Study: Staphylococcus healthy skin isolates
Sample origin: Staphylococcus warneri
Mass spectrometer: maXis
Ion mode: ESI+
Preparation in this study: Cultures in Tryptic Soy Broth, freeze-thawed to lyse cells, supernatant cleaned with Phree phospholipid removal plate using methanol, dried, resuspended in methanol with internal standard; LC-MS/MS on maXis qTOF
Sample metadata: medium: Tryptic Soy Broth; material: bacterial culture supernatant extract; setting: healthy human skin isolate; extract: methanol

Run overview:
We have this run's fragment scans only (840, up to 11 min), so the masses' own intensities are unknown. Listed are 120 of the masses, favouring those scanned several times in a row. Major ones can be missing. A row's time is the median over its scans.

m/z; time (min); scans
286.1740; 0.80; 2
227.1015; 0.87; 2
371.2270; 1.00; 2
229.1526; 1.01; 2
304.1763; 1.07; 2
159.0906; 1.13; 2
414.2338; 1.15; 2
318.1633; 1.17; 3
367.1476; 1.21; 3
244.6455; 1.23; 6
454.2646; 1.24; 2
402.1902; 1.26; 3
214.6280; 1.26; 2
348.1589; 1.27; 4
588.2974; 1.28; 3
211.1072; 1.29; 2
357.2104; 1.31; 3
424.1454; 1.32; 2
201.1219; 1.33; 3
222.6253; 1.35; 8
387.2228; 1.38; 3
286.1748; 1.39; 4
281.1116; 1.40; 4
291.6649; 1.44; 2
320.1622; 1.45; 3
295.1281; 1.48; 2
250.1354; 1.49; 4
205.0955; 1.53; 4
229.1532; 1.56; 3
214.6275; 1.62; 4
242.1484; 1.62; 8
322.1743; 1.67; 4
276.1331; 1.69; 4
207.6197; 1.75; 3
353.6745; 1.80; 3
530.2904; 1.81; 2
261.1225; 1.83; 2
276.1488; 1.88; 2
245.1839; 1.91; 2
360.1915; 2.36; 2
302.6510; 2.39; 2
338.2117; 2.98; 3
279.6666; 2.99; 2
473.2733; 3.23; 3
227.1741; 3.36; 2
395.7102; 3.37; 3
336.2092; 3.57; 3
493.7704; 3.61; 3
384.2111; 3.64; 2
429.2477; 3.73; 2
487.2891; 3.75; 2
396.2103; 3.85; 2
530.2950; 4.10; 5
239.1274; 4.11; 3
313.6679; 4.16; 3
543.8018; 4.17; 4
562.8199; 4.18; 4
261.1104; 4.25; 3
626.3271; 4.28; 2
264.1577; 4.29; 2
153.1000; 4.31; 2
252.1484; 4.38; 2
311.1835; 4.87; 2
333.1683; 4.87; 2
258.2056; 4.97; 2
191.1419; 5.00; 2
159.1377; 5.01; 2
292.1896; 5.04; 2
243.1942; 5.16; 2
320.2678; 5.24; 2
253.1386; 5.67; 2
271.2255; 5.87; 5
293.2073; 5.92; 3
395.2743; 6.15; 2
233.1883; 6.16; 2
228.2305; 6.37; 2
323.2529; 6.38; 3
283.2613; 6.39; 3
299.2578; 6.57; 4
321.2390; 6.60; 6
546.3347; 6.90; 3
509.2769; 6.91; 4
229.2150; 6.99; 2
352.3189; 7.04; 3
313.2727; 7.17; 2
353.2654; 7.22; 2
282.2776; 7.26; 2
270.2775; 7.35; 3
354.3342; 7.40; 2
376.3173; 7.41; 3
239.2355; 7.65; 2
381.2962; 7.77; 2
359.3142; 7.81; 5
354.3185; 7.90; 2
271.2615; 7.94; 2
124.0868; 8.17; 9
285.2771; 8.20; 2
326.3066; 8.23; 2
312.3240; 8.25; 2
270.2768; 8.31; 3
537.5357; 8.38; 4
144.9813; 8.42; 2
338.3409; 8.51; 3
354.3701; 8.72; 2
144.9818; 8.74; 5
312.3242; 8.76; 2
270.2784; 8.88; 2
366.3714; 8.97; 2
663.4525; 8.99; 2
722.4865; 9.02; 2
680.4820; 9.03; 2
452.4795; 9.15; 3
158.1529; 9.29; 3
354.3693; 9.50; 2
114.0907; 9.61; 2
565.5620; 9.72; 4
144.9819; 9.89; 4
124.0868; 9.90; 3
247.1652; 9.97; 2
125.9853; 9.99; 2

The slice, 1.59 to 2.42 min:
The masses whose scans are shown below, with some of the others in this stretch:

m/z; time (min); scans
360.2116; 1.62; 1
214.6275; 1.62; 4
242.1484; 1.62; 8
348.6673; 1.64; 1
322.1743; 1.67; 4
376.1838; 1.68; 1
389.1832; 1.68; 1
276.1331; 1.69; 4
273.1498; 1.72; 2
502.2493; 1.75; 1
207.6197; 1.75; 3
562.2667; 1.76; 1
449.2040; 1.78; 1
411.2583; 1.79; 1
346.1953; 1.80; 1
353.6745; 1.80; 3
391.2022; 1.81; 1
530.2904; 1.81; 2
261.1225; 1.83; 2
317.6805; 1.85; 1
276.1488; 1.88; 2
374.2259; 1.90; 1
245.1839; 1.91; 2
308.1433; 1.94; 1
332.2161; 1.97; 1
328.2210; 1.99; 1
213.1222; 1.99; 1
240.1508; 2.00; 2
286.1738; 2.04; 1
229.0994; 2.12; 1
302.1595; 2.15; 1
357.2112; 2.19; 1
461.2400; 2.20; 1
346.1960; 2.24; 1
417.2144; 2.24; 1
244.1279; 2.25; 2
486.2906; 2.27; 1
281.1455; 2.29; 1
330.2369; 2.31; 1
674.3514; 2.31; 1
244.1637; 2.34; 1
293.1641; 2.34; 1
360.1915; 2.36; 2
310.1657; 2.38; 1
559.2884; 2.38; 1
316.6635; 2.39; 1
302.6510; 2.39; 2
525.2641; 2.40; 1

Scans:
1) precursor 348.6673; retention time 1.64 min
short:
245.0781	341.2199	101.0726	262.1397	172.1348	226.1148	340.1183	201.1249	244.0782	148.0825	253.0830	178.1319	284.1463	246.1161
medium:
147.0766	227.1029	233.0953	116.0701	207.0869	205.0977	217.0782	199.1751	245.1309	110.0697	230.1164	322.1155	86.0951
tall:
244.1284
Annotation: Low-mass fragments fit 116.0701 C5H10NO2+, 101.0726 C4H9N2O+, 86.0951 C5H12N+.

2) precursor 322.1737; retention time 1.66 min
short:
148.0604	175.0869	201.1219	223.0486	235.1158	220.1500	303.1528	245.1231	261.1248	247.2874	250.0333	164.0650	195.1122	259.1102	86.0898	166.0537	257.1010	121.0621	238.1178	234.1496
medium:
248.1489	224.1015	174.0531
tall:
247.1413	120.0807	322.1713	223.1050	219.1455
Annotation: Mass differences fit C2H5NO2 to 247.1413. Tentative formulas, best first: C16H24N3O4+, score 0.08.

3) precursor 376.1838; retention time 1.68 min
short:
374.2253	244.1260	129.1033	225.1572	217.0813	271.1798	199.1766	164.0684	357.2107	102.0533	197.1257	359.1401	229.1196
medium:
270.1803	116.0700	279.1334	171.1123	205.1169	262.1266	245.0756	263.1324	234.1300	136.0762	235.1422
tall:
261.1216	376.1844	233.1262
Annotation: [M+H]+ of C19H25N3O5; a weak lead is Pro-Tyr-Pro, O=C(NC(Cc1ccc(O)cc1)C(=O)N1CCCC1C(=O)O)C1CCCN1 or something close to it.
Peaks: 376.1844 C19H26N3O5+ precursor | 279.1334 C14H19N2O4+ | 271.1798 C17H23N2O+ | 261.1216 C14H17N2O3+ | 244.1260 C10H18N3O4+ | 235.1422 C13H19N2O2+ | 233.1262 C13H17N2O2+ | 225.1572 C12H21N2O2+ | 217.0813 C8H13N2O5+ | 205.1169 C8H17N2O4+ | 171.1123 C8H15N2O2+ | 136.0762 C8H10NO+ | 129.1033 C6H13N2O+ | 116.0700 C5H10NO2+

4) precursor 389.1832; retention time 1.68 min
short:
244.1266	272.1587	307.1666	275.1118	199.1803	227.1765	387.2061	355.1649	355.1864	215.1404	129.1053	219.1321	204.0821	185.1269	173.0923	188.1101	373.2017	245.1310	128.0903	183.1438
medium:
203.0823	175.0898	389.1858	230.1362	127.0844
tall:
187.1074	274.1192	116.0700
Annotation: Likely formula C16H28N4O5S ([M+H]+, ion C16H29N4O5S+). Likely class: Polypeptides.
Peaks: 389.1858 C16H29N4O5S+ precursor | 275.1118 C13H15N4O3+ | 272.1587 C12H22N3O4+ | 244.1266 C10H18N3O4+ | 230.1362 C11H20NO4+ | 227.1765 C12H23N2O2+ | 219.1321 C9H19N2O4+ | 199.1803 C11H23N2O+ | 187.1074 C8H15N2O3+ | 175.0898 C7H15N2OS+ | 116.0700 C5H10NO2+
Possible structures for C16H28N4O5S [M+H]+ (probability): 0.08 CSCCC(NC(=O)C(C)N)C(=O)NC(C)C(=O)N1CCCC1C(=O)O (in silico) | 0.03 CSCCC(N)C(=O)NC(C)C(=O)NC(C)C(=O)N1CCCC1C(=O)O (in silico) | 0.89 other

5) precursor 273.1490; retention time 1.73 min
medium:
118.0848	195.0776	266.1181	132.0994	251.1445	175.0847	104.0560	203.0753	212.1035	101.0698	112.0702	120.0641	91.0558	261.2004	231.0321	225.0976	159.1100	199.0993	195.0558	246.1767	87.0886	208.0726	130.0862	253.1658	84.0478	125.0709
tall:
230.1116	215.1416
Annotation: Low-mass fragments fit 120.0641 C4H10NO3+, 118.0848 C5H12NO2+, 101.0698 C4H9N2O+.

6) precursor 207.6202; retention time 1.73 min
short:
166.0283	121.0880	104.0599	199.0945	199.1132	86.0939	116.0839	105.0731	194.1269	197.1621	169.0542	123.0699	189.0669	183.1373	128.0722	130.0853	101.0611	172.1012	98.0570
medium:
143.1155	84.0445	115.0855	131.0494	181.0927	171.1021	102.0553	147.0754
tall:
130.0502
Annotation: No annotation.

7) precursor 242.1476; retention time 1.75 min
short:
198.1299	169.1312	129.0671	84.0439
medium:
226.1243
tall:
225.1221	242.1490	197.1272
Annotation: Likely CC(C)CC1NC(=O)C(CCC(N)=O)NC1=O or a close isomer (C11H19N3O3, [M+H]+). Likely class: Carboxylic acids and derivatives.
Peaks: 242.1490 C11H20N3O3+ precursor | 225.1221 C11H17N2O3+ | 197.1272 C10H17N2O2+

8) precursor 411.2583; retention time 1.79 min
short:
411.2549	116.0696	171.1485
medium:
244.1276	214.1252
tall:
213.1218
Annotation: Likely CC(C)C(N)C(=O)NC(C(=O)N1CCCC1C(=O)N1CCCC1C(=O)O)C(C)C or a close isomer (C20H34N4O5, [M+H]+).
Peaks: 411.2549 C20H35N4O5+ precursor | 244.1276 C10H18N3O4+ | 213.1218 C10H17N2O3+

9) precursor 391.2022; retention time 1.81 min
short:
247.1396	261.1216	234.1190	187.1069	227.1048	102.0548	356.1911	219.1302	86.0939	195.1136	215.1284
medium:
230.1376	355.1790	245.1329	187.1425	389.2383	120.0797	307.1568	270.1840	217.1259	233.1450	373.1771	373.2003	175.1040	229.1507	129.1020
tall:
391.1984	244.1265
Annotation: Mass differences fit 2 H2O to 355.1790, C6H10O5 to 229.1507. Low-mass fragments fit 102.0548 C4H8NO2+.

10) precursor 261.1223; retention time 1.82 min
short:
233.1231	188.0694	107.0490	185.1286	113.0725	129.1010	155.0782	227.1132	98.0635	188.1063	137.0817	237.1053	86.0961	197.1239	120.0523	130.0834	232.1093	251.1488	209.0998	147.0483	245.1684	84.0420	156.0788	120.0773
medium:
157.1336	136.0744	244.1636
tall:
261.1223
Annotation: Tentative composition C14H17N2O3+.

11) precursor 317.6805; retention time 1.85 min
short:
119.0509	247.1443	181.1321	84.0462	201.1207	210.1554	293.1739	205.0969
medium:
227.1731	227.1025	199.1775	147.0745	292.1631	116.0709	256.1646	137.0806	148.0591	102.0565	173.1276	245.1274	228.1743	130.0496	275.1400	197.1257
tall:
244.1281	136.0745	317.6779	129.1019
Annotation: Low-mass fragments fit 116.0709 C5H10NO2+, 102.0565 C4H8NO2+.

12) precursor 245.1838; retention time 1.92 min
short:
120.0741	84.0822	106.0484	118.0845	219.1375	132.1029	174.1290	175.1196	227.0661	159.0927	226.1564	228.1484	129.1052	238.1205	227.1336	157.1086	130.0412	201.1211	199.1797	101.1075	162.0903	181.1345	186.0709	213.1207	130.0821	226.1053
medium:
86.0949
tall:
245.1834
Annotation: Likely formula C12H24N2O3 ([M+H]+, ion C12H25N2O3+). Likely class: Carboxylic acids and derivatives. This scan alone may not settle the call.
Peaks: 245.1834 C12H25N2O3+ precursor | 201.1211 C9H17N2O3+ | 199.1797 C11H23N2O+ | 181.1345 C10H17N2O+ | 174.1290 C12H16N+ | 132.1029 C6H14NO2+ | 118.0845 C5H12NO2+ | 106.0484 C3H8NO3+ | 101.1075 C5H13N2+ | 86.0949 C5H12N+ | 84.0822 C5H10N+
Possible structures for C12H24N2O3 [M+H]+ (probability): 0.06 Leucylleucine, CC(C)CC(N)C(=O)NC(CC(C)C)C(=O)O | 0.05 H-Leu-Ile-OH, CCC(C)C(NC(=O)C(N)CC(C)C)C(=O)O | 0.89 other

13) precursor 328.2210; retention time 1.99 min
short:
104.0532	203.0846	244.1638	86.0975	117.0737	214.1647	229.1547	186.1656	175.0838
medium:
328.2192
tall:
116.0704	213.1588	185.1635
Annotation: Likely formula C16H29N3O4 ([M+H]+, ion C16H30N3O4+). Likely class: Carboxylic acids and derivatives.
Peaks: 328.2192 C16H30N3O4+ precursor | 244.1638 C11H22N3O3+ | 229.1547 C11H21N2O3+ | 213.1588 C11H21N2O2+ | 185.1635 C10H21N2O+ | 116.0704 C5H10NO2+ | 86.0975 C5H12N+
Possible structures for C16H29N3O4 [M+H]+ (probability): 0.29 Val-Leu-Pro, CC(C)CC(NC(=O)C(N)C(C)C)C(=O)N1CCCC1C(=O)O | 0.14 Val-Ile-Pro, CCC(C)C(NC(=O)C(N)C(C)C)C(=O)N1CCCC1C(=O)O | 0.06 Ile-Val-Pro, CCC(C)C(N)C(=O)NC(C(=O)N1CCCC1C(=O)O)C(C)C | 0.05 Leu-Val-Pro, CC(C)CC(N)C(=O)NC(C(=O)N1CCCC1C(=O)O)C(C)C | 0.46 other

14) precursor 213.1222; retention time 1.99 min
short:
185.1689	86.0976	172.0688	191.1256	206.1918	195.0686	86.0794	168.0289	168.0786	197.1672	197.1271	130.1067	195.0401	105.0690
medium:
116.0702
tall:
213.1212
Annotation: Tentative composition C10H17N2O3+.

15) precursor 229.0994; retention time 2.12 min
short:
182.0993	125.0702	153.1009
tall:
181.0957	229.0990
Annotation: [M+H]+ of C10H16N2O2S; a weak lead is cyclo(methionylpropyl), CSCCC1NC(=O)C2CCCN2C1=O or something close to it.
Peaks: 229.0990 C10H17N2O2S+ precursor | 181.0957 C9H13N2O2+ | 125.0702 C6H9N2O+

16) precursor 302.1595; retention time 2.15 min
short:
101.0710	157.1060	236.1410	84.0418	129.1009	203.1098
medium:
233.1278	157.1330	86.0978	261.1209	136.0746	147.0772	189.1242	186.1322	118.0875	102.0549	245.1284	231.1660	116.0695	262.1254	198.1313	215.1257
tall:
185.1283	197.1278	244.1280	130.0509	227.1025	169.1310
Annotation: Low-mass fragments fit 118.0875 C5H12NO2+, 116.0695 C5H10NO2+, 102.0549 C4H8NO2+, 101.0710 C4H9N2O+, 86.0978 C5H12N+.

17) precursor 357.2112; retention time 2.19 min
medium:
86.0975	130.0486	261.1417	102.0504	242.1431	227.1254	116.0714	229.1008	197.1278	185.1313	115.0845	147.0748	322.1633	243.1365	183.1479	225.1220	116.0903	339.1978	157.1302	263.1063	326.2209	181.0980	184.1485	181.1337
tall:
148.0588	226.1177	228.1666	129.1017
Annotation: Likely formula C16H28N4O5 ([M+H]+, ion C16H29N4O5+). This scan alone may not settle the call.
Peaks: 261.1417 C11H21N2O5+ | 227.1254 C12H19O4+ | 226.1177 C10H16N3O3+ | 225.1220 C11H17N2O3+ | 197.1278 C10H17N2O2+ | 185.1313 C14H17+ | 183.1479 C10H19N2O+ | 181.1337 C10H17N2O+ | 181.0980 C9H13N2O2+ | 147.0748 C5H11N2O3+ | 130.0486 C5H8NO3+ | 129.1017 C6H13N2O+ | 116.0714 C5H10NO2+ | 86.0975 C5H12N+
Possible structures for C16H28N4O5 [M+H]+ (probability): 0.14 Pro-Gln-Ile, CCC(C)C(NC(=O)C(CCC(N)=O)NC(=O)C1CCCN1)C(=O)O | 0.86 other

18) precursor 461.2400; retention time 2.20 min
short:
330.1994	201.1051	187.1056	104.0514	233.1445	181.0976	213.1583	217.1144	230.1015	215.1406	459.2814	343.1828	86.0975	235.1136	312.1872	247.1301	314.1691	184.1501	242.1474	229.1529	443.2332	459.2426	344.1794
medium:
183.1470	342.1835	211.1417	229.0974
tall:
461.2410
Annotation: Likely formula C20H36N4O6S ([M+H]+, ion C20H37N4O6S+). This scan alone may not settle the call.
Peaks: 461.2410 C20H37N4O6S+ precursor | 443.2332 C20H35N4O5S+ | 242.1474 C11H20N3O3+ | 233.1445 C9H21N4OS+ | 229.1529 C11H21N2O3+ | 213.1583 C11H21N2O2+ | 201.1051 C9H17N2OS+ | 187.1056 C8H15N2O3+ | 183.1470 C10H19N2O+ | 181.0976 C9H13N2O2+ | 104.0514 C4H10NS+ | 86.0975 C5H12N+
Possible structures for C20H36N4O6S [M+H]+ (probability): 0.12 CSCCC(N)C(=O)N1CCCC1C(=O)NC(CC(C)C)C(=O)NC(C(=O)O)C(C)O (in silico) | 0.05 CCC(C)C(NC(=O)C1CCCN1C(=O)C(N)CCSC)C(=O)NC(C(=O)O)C(C)O (in silico) | 0.83 other

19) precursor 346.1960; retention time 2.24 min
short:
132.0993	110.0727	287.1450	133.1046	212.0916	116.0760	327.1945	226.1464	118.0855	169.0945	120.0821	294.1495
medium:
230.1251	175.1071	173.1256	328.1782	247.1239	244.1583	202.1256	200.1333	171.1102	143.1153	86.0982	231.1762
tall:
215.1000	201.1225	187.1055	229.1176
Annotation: Likely formula C15H27N3O6 ([M+H]+, ion C15H28N3O6+). This scan alone may not settle the call.
Peaks: 229.1176 C10H17N2O4+ | 215.1000 C9H15N2O4+ | 212.0916 C10H14NO4+ | 201.1225 C9H17N2O3+ | 187.1055 C8H15N2O3+ | 175.1071 C7H15N2O3+ | 120.0821 C8H10N+ | 118.0855 C5H12NO2+ | 86.0982 C5H12N+
Possible structures for C15H27N3O6 [M+H]+ (probability): 0.07 Val-Asp-Leu, CC(C)CC(NC(=O)C(CC(=O)O)NC(=O)C(N)C(C)C)C(=O)O | 0.05 Val-Asp-Ile, CCC(C)C(NC(=O)C(CC(=O)O)NC(=O)C(N)C(C)C)C(=O)O | 0.03 Asp-Val-Leu, CC(C)CC(NC(=O)C(NC(=O)C(N)CC(=O)O)C(C)C)C(=O)O | 0.85 other

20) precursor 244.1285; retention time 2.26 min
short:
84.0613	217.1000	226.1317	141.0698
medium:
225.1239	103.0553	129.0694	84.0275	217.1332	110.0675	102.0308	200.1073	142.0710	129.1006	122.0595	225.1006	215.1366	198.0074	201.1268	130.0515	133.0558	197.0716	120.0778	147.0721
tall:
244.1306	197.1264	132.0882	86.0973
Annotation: Tentative composition C10H18N3O4+.

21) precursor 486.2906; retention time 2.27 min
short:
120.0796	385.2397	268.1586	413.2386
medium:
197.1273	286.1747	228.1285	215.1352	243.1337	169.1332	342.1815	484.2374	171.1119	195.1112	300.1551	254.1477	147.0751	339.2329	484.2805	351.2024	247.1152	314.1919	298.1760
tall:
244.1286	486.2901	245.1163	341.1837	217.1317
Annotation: Tentative composition C22H40N5O7+. This scan alone may not settle the call.
Peaks: 486.2901 C22H40N5O7+ precursor | 413.2386 C19H33N4O6+ | 385.2397 C18H33N4O5+ | 351.2024 C17H27N4O4+ | 342.1815 C19H24N3O3+ | 314.1919 C11H28N3O7+ | 300.1551 C13H22N3O5+ | 298.1760 C14H24N3O4+ | 268.1586 C8H22N5O5+ | 247.1152 C11H19O6+ | 245.1163 C15H17O3+ | 244.1286 C10H18N3O4+ | 243.1337 C11H19N2O4+ | 228.1285 C5H18N5O5+ | 197.1273 C10H17N2O2+ | 171.1119 C8H15N2O2+ | 169.1332 C9H17N2O+ | 147.0751 C5H11N2O3+ | 120.0796 C8H10N+

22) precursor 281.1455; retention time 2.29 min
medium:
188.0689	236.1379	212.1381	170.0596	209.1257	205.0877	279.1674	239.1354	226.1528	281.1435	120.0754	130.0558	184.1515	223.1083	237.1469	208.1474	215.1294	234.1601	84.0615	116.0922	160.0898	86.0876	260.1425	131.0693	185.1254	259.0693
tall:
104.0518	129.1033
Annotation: Mass differences fit C2H2O to 239.1354.

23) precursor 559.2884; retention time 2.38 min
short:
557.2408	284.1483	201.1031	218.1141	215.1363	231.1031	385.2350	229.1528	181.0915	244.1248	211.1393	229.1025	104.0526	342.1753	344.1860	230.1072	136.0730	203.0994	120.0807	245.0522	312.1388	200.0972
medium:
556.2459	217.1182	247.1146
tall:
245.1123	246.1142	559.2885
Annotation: Tentative composition C24H43N6O7S+.
Peaks: 559.2885 C24H43N6O7S+ precursor | 229.1528 C11H21N2O3+ | 218.1141 C8H16N3O4+ | 211.1393 C6H19N4O4+ | 120.0807 C8H10N+ | 104.0526 C4H10NS+
Possible structures for C24H42N6O7S [M+H]+ (probability): 0.12 CCC(C)C(NC(=O)C1CCCN1C(=O)C(N)CCSC)C(=O)NC(CCC(N)=O)C(=O)NC(C)C(=O)O | 0.05 CSCCC(N)C(=O)N1CCCC1C(=O)NC(CC(C)C)C(=O)NC(CCC(N)=O)C(=O)NC(C)C(=O)O (in silico) | 0.83 other

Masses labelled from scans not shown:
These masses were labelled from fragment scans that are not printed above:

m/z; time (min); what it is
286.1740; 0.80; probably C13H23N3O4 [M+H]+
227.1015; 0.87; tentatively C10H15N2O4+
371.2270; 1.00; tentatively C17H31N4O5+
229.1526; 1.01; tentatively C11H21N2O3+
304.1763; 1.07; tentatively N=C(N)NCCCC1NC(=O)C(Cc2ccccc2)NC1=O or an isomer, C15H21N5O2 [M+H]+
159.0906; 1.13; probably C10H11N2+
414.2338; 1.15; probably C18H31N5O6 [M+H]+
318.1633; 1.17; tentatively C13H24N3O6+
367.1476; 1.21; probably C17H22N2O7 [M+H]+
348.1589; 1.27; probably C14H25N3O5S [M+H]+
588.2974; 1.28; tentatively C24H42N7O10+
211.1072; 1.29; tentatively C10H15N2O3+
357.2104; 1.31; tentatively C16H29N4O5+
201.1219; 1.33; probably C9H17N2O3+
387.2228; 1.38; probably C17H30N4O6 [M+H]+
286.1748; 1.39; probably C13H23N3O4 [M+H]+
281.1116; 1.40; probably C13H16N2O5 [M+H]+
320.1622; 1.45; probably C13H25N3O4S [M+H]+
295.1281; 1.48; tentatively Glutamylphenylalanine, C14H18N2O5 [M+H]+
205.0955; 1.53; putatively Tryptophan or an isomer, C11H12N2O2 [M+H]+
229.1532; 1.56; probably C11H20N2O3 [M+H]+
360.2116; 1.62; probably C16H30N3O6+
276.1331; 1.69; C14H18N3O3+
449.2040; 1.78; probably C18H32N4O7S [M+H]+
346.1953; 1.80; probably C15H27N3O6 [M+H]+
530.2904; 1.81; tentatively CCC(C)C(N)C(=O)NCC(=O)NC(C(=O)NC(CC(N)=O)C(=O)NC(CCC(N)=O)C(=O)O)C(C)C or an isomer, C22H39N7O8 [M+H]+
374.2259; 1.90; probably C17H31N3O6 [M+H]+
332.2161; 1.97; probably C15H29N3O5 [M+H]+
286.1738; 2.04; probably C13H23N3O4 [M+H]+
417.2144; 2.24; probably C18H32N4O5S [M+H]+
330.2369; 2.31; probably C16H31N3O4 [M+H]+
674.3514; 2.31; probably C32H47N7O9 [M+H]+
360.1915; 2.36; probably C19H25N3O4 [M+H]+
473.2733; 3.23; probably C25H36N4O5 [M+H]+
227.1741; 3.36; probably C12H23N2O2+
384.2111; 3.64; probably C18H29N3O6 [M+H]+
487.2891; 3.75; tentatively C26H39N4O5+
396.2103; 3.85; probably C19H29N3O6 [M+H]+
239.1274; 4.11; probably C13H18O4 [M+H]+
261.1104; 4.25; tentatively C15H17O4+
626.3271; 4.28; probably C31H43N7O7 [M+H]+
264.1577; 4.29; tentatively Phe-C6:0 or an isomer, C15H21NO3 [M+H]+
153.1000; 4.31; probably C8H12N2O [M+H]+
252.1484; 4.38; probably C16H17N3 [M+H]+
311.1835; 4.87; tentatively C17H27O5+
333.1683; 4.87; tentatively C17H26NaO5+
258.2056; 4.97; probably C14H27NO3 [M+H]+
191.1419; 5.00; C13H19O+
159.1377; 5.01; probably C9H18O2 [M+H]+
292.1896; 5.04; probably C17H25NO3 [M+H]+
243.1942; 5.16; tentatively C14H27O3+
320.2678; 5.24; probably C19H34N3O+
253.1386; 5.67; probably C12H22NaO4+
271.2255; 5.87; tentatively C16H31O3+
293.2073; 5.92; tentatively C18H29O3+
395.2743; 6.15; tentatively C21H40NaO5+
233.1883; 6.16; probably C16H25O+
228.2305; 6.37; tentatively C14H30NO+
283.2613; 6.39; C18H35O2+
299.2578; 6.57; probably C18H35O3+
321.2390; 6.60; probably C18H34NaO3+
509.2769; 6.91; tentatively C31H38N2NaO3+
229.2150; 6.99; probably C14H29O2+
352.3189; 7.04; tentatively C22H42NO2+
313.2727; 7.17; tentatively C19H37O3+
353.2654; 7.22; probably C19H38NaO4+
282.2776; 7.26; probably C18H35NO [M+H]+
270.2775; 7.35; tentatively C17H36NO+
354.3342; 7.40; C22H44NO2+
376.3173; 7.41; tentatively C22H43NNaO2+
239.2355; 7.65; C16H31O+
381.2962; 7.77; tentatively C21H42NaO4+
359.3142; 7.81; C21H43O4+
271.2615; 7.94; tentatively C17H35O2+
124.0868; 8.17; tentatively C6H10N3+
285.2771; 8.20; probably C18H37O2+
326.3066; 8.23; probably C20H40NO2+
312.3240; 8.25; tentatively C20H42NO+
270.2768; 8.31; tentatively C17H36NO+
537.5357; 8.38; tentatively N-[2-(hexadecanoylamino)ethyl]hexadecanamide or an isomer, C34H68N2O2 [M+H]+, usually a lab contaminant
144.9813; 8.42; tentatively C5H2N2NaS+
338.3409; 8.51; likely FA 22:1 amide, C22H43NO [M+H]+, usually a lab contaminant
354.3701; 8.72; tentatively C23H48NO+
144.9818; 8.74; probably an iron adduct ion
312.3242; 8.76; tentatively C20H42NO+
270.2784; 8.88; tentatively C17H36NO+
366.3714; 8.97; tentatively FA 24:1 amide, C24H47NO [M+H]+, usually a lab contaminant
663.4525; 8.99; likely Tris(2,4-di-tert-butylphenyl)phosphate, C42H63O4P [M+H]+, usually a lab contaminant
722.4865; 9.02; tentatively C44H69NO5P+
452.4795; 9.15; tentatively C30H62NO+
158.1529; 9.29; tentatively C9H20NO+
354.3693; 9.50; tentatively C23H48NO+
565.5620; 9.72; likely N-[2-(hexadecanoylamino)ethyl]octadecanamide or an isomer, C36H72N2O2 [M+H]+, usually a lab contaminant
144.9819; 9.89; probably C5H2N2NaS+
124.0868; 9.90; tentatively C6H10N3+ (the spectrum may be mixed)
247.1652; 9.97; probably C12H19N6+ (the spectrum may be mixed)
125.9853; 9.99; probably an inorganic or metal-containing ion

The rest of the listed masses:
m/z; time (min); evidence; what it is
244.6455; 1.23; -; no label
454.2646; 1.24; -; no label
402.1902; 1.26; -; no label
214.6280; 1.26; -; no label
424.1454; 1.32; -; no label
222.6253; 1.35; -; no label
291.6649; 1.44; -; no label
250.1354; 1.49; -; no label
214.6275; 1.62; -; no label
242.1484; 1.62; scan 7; likely CC(C)CC1NC(=O)C(CCC(N)=O)NC1=O or an isomer, C11H19N3O3 [M+H]+
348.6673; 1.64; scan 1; no label
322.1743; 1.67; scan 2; no label
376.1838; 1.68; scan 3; tentatively Pro-Tyr-Pro or an isomer, C19H25N3O5 [M+H]+
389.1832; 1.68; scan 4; probably C16H28N4O5S [M+H]+
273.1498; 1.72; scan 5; no label
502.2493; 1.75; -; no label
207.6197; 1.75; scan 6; no label
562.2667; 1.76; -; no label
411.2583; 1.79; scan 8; likely CC(C)C(N)C(=O)NC(C(=O)N1CCCC1C(=O)N1CCCC1C(=O)O)C(C)C or an isomer, C20H34N4O5 [M+H]+
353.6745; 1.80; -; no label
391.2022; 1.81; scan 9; no label
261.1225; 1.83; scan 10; tentatively C14H17N2O3+
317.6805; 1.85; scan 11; no label
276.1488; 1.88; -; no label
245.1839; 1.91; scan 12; probably C12H24N2O3 [M+H]+
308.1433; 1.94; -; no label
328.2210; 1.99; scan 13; probably C16H29N3O4 [M+H]+
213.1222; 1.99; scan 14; tentatively C10H17N2O3+
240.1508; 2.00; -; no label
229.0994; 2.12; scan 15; tentatively cyclo(methionylpropyl) or an isomer, C10H16N2O2S [M+H]+
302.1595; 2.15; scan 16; no label
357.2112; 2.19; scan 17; probably C16H28N4O5 [M+H]+
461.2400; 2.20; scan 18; probably C20H36N4O6S [M+H]+
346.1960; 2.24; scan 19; probably C15H27N3O6 [M+H]+
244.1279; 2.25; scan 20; tentatively C10H18N3O4+
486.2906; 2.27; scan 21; tentatively C22H40N5O7+
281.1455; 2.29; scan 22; no label
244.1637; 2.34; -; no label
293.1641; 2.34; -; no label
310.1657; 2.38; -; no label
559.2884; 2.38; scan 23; tentatively C24H43N6O7S+
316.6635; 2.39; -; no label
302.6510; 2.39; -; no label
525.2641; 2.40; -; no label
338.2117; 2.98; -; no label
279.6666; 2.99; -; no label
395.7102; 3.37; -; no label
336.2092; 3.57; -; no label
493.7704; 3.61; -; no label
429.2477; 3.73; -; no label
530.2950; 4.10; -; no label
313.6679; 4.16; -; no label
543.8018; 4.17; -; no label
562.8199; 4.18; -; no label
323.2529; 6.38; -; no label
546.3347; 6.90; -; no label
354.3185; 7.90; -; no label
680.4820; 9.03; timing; probably [M+NH4]+ of the molecule that gives 663.4525 (likely Tris(2,4-di-tert-butylphenyl)phosphate), usually a lab contaminant
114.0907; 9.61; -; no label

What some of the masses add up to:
- At 8.99 min, 2 masses probably come from one molecule, likely Tris(2,4-di-tert-butylphenyl)phosphate (C42H63O4P), usually a lab contaminant: 663.4525 [M+H]+ and 680.4820 [M+NH4]+.